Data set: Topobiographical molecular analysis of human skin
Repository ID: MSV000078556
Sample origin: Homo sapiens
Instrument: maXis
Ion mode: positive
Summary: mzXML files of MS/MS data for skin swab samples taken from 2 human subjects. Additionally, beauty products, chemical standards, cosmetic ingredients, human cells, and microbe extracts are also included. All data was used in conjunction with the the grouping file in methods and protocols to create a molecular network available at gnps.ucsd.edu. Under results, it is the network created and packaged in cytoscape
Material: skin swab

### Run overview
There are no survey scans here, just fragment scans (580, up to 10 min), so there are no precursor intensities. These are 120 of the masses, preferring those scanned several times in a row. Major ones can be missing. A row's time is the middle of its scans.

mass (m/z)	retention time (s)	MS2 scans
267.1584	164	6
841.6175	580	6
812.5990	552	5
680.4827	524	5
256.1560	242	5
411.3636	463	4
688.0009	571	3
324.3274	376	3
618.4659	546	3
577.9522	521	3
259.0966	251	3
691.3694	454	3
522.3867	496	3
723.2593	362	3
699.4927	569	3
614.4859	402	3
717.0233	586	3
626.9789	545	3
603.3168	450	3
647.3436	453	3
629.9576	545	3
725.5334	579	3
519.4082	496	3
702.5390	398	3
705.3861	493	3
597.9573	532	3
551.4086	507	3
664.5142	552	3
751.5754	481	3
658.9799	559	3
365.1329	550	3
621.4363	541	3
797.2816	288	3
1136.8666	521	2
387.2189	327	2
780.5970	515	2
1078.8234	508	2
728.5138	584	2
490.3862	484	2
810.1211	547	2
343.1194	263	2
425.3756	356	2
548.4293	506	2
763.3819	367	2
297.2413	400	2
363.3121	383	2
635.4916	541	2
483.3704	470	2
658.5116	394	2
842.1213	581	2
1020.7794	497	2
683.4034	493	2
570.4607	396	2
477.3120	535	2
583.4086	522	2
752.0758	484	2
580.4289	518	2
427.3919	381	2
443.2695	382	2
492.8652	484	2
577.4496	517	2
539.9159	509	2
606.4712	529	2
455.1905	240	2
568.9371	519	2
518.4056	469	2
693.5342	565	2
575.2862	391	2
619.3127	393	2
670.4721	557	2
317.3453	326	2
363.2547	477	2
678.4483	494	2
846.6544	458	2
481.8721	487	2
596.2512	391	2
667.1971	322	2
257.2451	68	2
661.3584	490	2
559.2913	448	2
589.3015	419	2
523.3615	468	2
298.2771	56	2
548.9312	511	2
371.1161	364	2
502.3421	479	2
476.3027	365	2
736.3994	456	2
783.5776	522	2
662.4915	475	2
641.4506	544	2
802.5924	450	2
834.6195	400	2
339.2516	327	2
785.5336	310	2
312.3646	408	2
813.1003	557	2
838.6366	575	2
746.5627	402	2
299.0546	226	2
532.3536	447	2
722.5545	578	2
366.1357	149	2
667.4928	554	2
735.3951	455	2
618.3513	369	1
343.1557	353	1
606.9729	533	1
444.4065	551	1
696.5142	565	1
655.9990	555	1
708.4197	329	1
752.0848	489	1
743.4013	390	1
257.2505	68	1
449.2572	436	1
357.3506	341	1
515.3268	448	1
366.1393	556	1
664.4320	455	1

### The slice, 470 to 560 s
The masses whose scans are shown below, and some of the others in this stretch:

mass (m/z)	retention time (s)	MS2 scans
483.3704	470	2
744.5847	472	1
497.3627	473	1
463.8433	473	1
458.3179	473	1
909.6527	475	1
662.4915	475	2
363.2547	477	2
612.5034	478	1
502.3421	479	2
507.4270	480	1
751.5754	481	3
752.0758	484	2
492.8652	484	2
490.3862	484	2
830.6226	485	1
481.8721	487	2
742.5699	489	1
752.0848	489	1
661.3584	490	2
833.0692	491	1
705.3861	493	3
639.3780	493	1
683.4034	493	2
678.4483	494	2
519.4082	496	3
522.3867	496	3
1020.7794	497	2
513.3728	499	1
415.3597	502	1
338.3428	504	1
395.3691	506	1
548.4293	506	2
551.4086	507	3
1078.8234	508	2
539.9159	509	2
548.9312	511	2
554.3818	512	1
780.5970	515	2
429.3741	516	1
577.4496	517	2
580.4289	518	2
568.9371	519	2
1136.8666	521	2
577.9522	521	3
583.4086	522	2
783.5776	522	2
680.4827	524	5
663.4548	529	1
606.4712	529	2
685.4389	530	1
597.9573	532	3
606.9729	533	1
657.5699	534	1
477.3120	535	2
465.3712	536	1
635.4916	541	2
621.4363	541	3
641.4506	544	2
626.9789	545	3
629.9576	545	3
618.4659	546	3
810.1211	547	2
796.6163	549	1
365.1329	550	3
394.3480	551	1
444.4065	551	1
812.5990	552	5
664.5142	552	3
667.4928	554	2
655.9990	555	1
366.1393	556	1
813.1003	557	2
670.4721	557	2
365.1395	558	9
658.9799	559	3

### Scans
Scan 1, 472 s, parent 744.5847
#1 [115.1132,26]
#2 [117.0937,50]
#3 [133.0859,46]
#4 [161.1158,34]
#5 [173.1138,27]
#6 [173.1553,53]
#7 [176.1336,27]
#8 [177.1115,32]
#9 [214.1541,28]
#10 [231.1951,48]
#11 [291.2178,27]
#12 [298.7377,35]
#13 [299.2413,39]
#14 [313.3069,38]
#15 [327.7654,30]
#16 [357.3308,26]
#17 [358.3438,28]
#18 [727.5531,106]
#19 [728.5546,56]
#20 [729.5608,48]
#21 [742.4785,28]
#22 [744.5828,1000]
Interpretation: Ion formula C38H82NO12+; adduct and structure open. A better scan would help confirm this.
Peak formulas, by exact mass:
133.0859 C6H13O3+
161.1158 C8H17O3+
177.1115 C8H17O4+
231.1951 C13H27O3+
313.3069 C20H41O2+
357.3308 C22H45O3+
358.3438 C25H44N+
727.5531 C38H79O12+ loss of NH3
728.5546 C37H78NO12+ loss of CH4
744.5828 C38H82NO12+ precursor

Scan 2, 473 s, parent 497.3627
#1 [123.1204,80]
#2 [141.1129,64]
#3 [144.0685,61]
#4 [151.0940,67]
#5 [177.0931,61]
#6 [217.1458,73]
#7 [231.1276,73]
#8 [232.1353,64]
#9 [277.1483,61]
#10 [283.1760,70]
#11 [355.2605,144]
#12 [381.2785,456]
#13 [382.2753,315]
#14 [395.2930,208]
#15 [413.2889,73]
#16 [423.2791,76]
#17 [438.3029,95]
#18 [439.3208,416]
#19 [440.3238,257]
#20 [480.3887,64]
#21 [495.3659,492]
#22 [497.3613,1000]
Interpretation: Best ion formula, uncertain: C30H50NaO4+. Another ion of the same compound would help confirm this.

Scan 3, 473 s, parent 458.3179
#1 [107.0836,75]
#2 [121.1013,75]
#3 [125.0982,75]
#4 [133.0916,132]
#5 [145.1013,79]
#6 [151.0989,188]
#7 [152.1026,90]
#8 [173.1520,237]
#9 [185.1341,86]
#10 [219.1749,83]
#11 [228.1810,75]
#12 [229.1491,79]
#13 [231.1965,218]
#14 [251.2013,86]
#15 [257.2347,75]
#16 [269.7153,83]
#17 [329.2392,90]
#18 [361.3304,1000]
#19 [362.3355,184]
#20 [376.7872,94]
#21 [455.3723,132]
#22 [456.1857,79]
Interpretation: Best ion formula, uncertain: C21H48NO7S+. A better scan would help confirm this.
Peak formulas, by exact mass:
107.0836 C8H11+
121.1013 C9H13+
145.1013 C11H13+
173.1520 C10H21O2+
185.1341 C11H21S+
251.2013 C16H27O2+
361.3304 C21H45O4+ loss of H3NO3S

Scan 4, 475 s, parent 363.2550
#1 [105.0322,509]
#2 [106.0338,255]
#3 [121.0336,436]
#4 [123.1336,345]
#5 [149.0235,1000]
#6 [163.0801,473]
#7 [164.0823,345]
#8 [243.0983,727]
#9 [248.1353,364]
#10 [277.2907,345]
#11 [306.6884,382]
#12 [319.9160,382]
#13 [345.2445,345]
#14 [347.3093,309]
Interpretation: [M+H]+ of C22H34O4; a weak lead is Diheptyl phthalate, CCCCCCCOC(=O)c1ccccc1C(=O)OCCCCCCC or something close to it. Much of the strong signal is not assigned to this ion.

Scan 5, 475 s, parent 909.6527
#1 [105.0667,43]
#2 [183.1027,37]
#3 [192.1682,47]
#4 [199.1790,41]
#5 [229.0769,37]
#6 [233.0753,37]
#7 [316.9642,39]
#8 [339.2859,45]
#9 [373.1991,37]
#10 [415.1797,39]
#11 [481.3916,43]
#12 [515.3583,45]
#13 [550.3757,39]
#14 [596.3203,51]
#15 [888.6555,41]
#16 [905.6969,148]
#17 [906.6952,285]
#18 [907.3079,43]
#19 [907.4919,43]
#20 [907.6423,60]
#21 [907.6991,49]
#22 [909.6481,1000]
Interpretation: Best ion formula, uncertain: C46H94NaO15+. Another ion of the same compound would help confirm this.

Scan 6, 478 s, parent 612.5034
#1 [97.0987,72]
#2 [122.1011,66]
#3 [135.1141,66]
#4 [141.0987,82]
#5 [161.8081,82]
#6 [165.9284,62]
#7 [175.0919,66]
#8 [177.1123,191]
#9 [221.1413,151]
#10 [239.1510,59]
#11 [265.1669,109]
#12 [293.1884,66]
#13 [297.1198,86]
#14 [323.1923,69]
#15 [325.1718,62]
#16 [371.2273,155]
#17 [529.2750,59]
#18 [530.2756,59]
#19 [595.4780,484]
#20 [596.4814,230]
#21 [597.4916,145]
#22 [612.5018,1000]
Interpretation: Best ion formula, uncertain: C32H70NO9+. A better scan would help confirm this.
Peak formulas, by exact mass:
371.2273 C16H35O9+
595.4780 C32H67O9+ loss of NH3
612.5018 C32H70NO9+ precursor

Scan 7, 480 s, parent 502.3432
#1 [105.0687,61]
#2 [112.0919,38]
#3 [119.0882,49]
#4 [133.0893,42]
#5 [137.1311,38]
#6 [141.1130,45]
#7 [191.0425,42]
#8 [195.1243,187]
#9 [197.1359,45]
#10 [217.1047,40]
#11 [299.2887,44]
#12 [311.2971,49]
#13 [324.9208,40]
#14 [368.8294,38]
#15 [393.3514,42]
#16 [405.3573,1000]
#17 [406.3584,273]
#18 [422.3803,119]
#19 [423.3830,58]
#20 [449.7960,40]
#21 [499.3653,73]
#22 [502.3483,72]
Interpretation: Best ion formula, uncertain: C23H52NO8S+.
Peak formulas, by exact mass:
105.0687 C8H9+
119.0882 C6H15S+
197.1359 C12H21S+
405.3573 C23H49O5+ loss of H3NO3S
Chance of each structure for C23H48O8S [M+NH4]+:
CCCCCCCCCCCCCCCOCCOCCOCCOCCOS(=O)(=O)O 53%
none of these 47%

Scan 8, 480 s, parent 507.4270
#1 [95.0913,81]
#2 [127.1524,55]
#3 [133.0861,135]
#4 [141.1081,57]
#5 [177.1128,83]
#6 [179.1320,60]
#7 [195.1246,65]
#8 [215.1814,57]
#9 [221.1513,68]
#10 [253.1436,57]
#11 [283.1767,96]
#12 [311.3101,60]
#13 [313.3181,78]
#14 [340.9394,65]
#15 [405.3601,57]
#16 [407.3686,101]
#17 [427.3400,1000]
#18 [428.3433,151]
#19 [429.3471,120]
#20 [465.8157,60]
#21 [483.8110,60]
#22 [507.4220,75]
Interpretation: Best ion formula, uncertain: C28H59O7+. Another ion of the same compound would help confirm this.
Peak formulas, by exact mass:
221.1513 C14H21O2+
283.1767 C12H27O7+
427.3400 C25H47O5+
507.4220 C28H59O7+ precursor

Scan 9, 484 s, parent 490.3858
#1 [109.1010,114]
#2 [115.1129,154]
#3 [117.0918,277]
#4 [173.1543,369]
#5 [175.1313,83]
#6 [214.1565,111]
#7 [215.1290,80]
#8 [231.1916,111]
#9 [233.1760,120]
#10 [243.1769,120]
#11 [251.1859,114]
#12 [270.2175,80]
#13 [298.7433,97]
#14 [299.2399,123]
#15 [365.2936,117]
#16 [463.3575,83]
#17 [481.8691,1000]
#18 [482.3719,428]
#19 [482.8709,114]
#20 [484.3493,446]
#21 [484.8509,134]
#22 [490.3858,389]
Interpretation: Best ion formula, uncertain: C30H52NO4+. A better scan would help confirm this. Much of the strong signal is not assigned to this ion.

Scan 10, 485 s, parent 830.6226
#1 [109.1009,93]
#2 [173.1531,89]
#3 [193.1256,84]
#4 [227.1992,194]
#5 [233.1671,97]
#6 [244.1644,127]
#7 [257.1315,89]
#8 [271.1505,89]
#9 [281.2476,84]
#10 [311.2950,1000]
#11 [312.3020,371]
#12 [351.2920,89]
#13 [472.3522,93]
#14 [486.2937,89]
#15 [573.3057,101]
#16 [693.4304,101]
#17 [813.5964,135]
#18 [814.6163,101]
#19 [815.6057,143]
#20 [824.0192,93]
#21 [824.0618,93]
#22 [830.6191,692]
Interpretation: [M+NH4]+ of C42H84O14; a weak lead is CCCCCCCCCCCCCCCCCC(=O)OCCOCCOCCOCCOCCOCCOCCOCCOCCOCCOCCOCCO or something close to it. Class: Fatty Acyls. A better scan would help confirm this.
Peak formulas, by exact mass:
109.1009 C8H13+
173.1531 C10H21O2+
227.1992 C14H27O2+
257.1315 C20H17+
271.1505 C14H23O5+
281.2476 C18H33O2+
311.2950 C20H39O2+
486.2937 C21H44NO11+
813.5964 C42H85O14+ loss of NH3
830.6191 C42H88NO14+ precursor

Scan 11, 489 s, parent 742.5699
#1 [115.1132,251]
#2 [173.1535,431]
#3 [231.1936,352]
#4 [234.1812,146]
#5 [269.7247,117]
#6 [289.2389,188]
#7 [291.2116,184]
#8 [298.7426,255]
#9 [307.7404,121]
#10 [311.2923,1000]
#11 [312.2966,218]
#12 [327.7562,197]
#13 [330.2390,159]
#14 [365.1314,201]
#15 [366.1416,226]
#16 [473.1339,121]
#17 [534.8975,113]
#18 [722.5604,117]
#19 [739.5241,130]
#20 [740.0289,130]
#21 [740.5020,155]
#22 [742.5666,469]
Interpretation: Best ion formula, uncertain: C38H80NO12+. A better scan would help confirm this.

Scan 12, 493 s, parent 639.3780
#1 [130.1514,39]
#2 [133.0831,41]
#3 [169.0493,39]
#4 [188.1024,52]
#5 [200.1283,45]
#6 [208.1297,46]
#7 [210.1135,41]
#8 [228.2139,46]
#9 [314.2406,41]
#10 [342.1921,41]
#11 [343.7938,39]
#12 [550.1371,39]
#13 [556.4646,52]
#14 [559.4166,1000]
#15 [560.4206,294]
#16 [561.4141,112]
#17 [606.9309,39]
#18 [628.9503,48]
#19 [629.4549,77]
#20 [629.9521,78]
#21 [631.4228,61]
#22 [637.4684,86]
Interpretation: Best ion formula, uncertain: C29H60NaO11S+. A better scan would help confirm this.
Peak formulas, by exact mass:
559.4166 C29H60NaO8+ loss of SO3
Chance of each structure for C29H60O11S [M+Na]+:
CCCCCCCCCCCCCCCOCCOCCOCCOCCOCCOCCOCCOS(=O)(=O)O (in silico) 13%
none of these 87%

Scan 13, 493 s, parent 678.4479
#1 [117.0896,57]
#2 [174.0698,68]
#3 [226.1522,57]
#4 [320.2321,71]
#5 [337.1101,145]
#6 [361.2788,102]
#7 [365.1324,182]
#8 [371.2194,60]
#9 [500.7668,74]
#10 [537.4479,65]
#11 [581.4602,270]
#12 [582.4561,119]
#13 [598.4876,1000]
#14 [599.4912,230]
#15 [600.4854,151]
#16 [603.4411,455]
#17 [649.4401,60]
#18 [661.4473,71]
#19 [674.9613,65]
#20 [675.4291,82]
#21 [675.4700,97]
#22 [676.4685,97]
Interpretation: Best ion formula, uncertain: C31H68NO12S+. Another ion of the same compound would help confirm this.

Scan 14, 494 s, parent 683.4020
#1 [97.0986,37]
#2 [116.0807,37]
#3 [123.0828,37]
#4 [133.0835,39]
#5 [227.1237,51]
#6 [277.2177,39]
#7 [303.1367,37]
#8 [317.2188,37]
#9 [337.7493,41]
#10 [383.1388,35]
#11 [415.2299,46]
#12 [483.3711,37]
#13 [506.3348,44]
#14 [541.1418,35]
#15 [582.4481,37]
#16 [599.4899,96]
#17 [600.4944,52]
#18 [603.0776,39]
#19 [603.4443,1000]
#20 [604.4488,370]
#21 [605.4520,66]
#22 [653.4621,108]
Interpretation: C31H64NaO12S+; most likely C31H64O12S as [M+Na]+. No structure assigned. A better scan would help confirm this.
Peak formulas, by exact mass:
227.1237 C10H20NaO4+
603.4443 C31H64NaO9+ loss of SO3
Chance of each structure for C31H64O12S [M+Na]+:
CCCCCCCCCCCCCCCOCCOCCOCCOCCOCCOCCOCCOCCOS(=O)(=O)O (in silico) 15%
none of these 85%

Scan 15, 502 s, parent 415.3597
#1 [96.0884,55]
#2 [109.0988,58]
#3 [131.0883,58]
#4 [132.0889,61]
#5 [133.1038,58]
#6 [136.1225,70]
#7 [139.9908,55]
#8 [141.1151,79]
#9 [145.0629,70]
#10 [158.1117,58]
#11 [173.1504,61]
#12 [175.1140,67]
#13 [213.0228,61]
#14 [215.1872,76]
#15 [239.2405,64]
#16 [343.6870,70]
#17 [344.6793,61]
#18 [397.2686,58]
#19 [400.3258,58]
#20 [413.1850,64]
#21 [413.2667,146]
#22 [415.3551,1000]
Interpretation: Best ion formula, uncertain: C28H47O2+. A better scan would help confirm this.

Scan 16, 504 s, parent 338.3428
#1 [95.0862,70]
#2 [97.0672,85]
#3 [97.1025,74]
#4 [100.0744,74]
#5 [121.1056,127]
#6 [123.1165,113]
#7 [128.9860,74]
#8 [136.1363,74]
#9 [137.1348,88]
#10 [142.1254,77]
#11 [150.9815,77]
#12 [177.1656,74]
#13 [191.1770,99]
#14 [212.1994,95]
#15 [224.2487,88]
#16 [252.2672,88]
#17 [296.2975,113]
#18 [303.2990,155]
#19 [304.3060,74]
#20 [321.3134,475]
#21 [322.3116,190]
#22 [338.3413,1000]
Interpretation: Tentatively the lipid FA 22:1 amide (C22H43NO, [M+H]+).
Peak formulas, by exact mass:
95.0862 C7H11+
97.1025 C7H13+
100.0744 C5H10NO+
123.1165 C9H15+
212.1994 C13H26NO+
252.2672 C17H34N+ loss of C5H10O
321.3134 C22H41O+ loss of NH3
322.3116 C21H40NO+ loss of CH4
338.3413 C22H44NO+ precursor

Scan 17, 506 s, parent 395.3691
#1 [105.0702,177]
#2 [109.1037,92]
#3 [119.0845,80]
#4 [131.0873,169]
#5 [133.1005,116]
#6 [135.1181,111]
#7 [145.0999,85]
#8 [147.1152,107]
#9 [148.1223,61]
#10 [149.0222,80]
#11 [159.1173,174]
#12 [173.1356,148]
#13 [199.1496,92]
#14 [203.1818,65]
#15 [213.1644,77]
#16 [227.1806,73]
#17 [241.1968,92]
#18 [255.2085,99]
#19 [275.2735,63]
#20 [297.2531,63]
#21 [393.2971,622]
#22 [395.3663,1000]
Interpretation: Best ion formula, uncertain: C29H47+. A better scan would help confirm this.

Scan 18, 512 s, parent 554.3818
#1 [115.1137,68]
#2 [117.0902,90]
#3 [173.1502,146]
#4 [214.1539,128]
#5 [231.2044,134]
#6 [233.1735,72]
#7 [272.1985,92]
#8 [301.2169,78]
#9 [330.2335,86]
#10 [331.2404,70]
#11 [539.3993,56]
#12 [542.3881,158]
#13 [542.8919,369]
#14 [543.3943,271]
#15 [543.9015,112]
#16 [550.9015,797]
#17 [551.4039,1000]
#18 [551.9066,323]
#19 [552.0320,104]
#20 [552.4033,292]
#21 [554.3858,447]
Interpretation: Best ion formula, uncertain: C29H57KNO6+. Another ion of the same compound would help confirm this.

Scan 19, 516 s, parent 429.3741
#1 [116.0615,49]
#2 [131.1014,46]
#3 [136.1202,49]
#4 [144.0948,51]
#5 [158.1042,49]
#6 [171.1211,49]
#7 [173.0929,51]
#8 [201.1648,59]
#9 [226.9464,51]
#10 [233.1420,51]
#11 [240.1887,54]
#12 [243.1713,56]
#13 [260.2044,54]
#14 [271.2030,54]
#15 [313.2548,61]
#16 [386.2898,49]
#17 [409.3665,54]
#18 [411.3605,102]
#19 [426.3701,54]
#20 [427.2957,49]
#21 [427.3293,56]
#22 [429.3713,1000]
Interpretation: Best ion formula, uncertain: C29H49O2+.

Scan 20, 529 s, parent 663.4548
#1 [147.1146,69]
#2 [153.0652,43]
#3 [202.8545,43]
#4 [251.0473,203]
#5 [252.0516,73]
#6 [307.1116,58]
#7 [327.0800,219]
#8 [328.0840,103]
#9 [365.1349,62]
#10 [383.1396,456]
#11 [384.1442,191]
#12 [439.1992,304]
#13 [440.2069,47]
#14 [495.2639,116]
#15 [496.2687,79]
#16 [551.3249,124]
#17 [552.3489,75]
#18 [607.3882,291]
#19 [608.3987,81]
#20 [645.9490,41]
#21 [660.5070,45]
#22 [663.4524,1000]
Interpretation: [M+H]+ of C42H63O4P, probably Tris(2,4-di-tert-butylphenyl)phosphate, CC(C)(C)c1ccc(OP(=O)(Oc2ccc(C(C)(C)C)cc2C(C)(C)C)Oc2ccc(C(C)(C)C)cc2C(C)(C)C)c(C(C)(C)C)c1.
Peak formulas, by exact mass:
147.1146 C11H15+
153.0652 C5H14O3P+
307.1116 C23H15O+
383.1396 C22H24O4P+
439.1992 C26H32O4P+
495.2639 C30H40O4P+
551.3249 C34H48O4P+
607.3882 C38H56O4P+ loss of C4H8
663.4524 C42H64O4P+ precursor
Chance of each structure for C42H63O4P [M+H]+:
Tris(2,4-di-tert-butylphenyl)phosphate, CC(C)(C)c1ccc(OP(=O)(Oc2ccc(C(C)(C)C)cc2C(C)(C)C)Oc2ccc(C(C)(C)C)cc2C(C)(C)C)c(C(C)(C)C)c1 72%
none of these 28%

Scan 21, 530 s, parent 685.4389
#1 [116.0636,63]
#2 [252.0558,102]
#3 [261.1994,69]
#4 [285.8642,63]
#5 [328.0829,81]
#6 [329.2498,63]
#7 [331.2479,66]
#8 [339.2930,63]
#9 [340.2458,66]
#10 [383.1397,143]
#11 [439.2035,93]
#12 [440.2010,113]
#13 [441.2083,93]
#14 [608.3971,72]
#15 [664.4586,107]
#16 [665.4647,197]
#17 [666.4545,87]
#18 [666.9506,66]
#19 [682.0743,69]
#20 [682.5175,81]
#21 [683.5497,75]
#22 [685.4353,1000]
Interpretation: Comes out with scan 20, and the two masses fit one molecule, C42H63O4P, as [M+H]+ there and [M+Na]+ here. That would make the ion C42H63NaO4P+.

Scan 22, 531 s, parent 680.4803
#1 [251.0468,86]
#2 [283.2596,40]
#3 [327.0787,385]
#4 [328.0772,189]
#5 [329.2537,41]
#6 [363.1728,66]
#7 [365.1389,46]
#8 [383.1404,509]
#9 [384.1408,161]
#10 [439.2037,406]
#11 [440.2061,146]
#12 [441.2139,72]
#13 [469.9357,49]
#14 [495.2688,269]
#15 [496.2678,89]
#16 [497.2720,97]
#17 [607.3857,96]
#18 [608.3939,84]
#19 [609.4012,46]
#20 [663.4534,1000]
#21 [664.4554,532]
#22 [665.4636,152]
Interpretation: Elutes with scan 20, and together they fit one molecule, C42H63O4P, as [M+H]+ there and [M+NH4]+ here. [M+NH4]+ of C42H63O4P, probably Tris(2,4-di-tert-butylphenyl)phosphate, CC(C)(C)c1ccc(OP(=O)(Oc2ccc(C(C)(C)C)cc2C(C)(C)C)Oc2ccc(C(C)(C)C)cc2C(C)(C)C)c(C(C)(C)C)c1.
Peak formulas, by exact mass:
383.1404 C22H24O4P+
439.2037 C26H32O4P+
441.2139 C26H34O4P+
495.2688 C30H40O4P+
607.3857 C38H56O4P+ loss of C4H11N
609.4012 C38H58O4P+ loss of C4H9N
663.4534 C42H64O4P+ loss of NH3
Chance of each structure for C42H63O4P [M+NH4]+:
Tris(2,4-di-tert-butylphenyl)phosphate, CC(C)(C)c1ccc(OP(=O)(Oc2ccc(C(C)(C)C)cc2C(C)(C)C)Oc2ccc(C(C)(C)C)cc2C(C)(C)C)c(C(C)(C)C)c1 82%
none of these 18%

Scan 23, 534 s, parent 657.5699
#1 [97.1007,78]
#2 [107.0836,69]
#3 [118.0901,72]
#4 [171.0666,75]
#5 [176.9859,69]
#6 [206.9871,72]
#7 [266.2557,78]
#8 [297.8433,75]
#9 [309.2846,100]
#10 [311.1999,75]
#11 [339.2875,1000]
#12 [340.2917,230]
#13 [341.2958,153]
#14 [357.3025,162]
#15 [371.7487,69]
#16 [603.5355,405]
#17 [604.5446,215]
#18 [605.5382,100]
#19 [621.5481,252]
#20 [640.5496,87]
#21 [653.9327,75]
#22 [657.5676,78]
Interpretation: Best ion formula, uncertain: C39H77O7+.
Peak formulas, by exact mass:
97.1007 C7H13+
107.0836 C8H11+
339.2875 C21H39O3+
603.5355 C39H71O4+ loss of 3 H2O
621.5481 C39H73O5+ loss of 2 H2O
657.5676 C39H77O7+ precursor

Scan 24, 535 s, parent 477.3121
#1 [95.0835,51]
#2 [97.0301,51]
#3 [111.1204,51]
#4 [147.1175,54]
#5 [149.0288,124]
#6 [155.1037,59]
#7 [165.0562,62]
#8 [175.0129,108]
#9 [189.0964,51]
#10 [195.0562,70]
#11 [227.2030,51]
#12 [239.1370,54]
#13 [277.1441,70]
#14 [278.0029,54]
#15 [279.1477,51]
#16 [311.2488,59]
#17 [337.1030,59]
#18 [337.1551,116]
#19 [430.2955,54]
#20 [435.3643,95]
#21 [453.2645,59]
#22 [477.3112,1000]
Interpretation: Best ion formula, uncertain: C26H47NaO4P+. A better scan would help confirm this.

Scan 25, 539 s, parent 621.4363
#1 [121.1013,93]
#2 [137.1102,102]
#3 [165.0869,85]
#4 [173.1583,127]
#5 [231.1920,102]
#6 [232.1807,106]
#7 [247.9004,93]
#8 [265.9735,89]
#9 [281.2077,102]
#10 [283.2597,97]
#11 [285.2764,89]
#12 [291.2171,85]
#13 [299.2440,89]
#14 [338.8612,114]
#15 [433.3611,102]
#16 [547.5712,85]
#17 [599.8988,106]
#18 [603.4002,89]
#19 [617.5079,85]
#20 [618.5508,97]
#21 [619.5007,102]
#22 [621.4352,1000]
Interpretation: Ion formula C34H62NaO8+; adduct and structure open. Another ion of the same compound would help confirm this.

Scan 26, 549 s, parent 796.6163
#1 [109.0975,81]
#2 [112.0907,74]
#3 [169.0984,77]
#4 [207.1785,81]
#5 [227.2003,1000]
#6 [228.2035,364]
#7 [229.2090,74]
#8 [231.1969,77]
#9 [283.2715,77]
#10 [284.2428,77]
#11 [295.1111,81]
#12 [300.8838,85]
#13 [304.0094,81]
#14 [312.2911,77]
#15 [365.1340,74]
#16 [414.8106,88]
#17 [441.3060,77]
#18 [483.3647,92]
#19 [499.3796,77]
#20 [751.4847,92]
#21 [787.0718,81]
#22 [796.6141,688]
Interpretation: [M+NH4]+ of C42H82O12; a weak lead is CCCCCCCCCCCC(=O)OCCOCCOCCOCCOCCOCCOCCOCCOCCOC(=O)CCCCCCCCCCC or something close to it. A better scan would help confirm this.
Peak formulas, by exact mass:
169.0984 C13H13+
227.2003 C14H27O2+
312.2911 C19H38NO2+
441.3060 C21H45O9+
796.6141 C42H86NO12+ precursor

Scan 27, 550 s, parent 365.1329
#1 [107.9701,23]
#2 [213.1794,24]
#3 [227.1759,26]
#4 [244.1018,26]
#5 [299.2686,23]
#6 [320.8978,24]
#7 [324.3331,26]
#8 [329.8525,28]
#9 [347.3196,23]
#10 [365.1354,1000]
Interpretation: Best ion formula, uncertain: C20H22NaO5+. A better scan would help confirm this.

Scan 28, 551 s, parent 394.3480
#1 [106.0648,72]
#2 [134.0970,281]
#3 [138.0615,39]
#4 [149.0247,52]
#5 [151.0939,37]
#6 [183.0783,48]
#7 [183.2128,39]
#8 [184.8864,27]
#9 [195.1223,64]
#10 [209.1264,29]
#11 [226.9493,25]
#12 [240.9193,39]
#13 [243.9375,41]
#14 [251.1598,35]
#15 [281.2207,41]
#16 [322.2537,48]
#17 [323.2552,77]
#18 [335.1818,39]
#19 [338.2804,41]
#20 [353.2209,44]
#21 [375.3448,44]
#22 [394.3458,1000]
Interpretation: [M+H]+ of C28H43N, probably DODPA, CC(C)(C)CC(C)(C)c1ccc(Nc2ccc(C(C)(C)CC(C)(C)C)cc2)cc1.

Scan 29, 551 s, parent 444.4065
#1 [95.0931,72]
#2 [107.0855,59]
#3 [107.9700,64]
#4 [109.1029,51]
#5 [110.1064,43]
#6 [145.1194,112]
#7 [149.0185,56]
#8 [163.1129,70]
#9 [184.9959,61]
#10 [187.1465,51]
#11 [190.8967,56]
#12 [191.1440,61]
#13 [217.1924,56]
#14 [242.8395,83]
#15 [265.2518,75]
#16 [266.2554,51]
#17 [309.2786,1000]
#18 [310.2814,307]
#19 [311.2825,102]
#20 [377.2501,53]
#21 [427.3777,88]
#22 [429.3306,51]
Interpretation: Ion formula C26H54NO4+; adduct and structure open. Much of the strong signal is not assigned to this ion.

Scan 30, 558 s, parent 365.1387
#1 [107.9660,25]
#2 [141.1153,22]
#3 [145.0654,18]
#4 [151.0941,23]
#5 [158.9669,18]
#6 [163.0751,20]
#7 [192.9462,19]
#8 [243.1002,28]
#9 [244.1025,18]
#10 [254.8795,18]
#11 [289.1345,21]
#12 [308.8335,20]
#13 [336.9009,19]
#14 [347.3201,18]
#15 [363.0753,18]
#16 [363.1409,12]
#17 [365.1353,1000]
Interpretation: Best ion formula, uncertain: C20H22NaO5+. A better scan would help confirm this.

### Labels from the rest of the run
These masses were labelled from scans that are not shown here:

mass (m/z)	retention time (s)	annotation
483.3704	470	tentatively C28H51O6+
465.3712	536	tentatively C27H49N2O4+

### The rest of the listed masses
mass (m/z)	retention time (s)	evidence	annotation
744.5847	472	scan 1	probably C38H82NO12+
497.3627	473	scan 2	tentatively C30H50NaO4+
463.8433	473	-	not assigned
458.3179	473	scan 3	tentatively C21H48NO7S+
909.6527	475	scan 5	tentatively C46H94NaO15+
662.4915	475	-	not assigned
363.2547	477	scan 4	tentatively Diheptyl phthalate or an isomer, C22H34O4 [M+H]+ (the spectrum may be mixed), usually a lab contaminant
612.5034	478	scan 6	tentatively C32H70NO9+
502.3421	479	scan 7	tentatively C23H52NO8S+
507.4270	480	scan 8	tentatively C28H59O7+
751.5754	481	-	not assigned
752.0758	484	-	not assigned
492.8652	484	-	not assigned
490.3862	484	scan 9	tentatively C30H52NO4+ (the spectrum may be mixed)
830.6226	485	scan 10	tentatively CCCCCCCCCCCCCCCCCC(=O)OCCOCCOCCOCCOCCOCCOCCOCCOCCOCCOCCOCCO or an isomer, C42H84O14 [M+NH4]+, usually a lab contaminant
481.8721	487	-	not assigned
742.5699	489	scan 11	tentatively C38H80NO12+
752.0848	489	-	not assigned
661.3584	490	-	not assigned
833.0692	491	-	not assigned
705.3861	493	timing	probably [M+2Na-H]+ of the molecule that gives 683.4034 (C31H64O12S)
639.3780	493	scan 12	tentatively C29H60NaO11S+
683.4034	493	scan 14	probably C31H64O12S [M+Na]+
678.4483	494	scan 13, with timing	probably [M+NH4]+ of the molecule that gives 683.4034 (C31H64O12S)
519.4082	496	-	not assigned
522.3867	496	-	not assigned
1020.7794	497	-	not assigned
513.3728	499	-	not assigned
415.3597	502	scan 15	tentatively C28H47O2+
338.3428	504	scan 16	tentatively FA 22:1 amide, C22H43NO [M+H]+, usually a lab contaminant
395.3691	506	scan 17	tentatively C29H47+
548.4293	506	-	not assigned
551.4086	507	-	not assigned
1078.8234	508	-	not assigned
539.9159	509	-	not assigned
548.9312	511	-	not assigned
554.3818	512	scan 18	tentatively C29H57KNO6+
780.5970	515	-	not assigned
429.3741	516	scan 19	tentatively C29H49O2+
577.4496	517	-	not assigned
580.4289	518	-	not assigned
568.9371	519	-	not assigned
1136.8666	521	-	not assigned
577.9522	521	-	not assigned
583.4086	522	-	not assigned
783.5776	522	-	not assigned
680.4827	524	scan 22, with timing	probably [M+NH4]+ of the molecule that gives 663.4548 (likely Tris(2,4-di-tert-butylphenyl)phosphate), usually a lab contaminant
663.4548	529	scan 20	likely Tris(2,4-di-tert-butylphenyl)phosphate, C42H63O4P [M+H]+, usually a lab contaminant
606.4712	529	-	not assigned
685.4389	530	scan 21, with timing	probably [M+Na]+ of the molecule that gives 663.4548 (likely Tris(2,4-di-tert-butylphenyl)phosphate), usually a lab contaminant
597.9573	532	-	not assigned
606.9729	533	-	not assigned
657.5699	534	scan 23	tentatively C39H77O7+
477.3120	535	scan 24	tentatively C26H47NaO4P+
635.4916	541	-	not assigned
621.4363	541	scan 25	probably C34H62NaO8+
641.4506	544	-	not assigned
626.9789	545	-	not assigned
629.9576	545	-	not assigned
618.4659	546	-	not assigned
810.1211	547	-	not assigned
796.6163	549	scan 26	tentatively CCCCCCCCCCCC(=O)OCCOCCOCCOCCOCCOCCOCCOCCOCCOC(=O)CCCCCCCCCCC or an isomer, C42H82O12 [M+NH4]+, usually a lab contaminant
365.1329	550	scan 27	tentatively C20H22NaO5+
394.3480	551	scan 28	likely DODPA, C28H43N [M+H]+, usually a lab contaminant
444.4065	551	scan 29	probably C26H54NO4+ (the spectrum may be mixed)
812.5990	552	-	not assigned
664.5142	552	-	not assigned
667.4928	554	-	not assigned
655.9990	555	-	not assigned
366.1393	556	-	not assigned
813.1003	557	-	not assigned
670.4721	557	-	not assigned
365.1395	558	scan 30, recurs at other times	tentatively C20H22NaO5+ (perhaps background, or a peak's tail)
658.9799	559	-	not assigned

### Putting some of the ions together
- At 493 s, 3 masses probably come from one molecule, C31H64O12S: 683.4034 [M+Na]+, 678.4483 [M+NH4]+ and 705.3861 [M+2Na-H]+.
- At 529 s, 3 masses probably come from one molecule, likely Tris(2,4-di-tert-butylphenyl)phosphate (C42H63O4P), usually a lab contaminant: 663.4548 [M+H]+, 685.4389 [M+Na]+ and 680.4827 [M+NH4]+.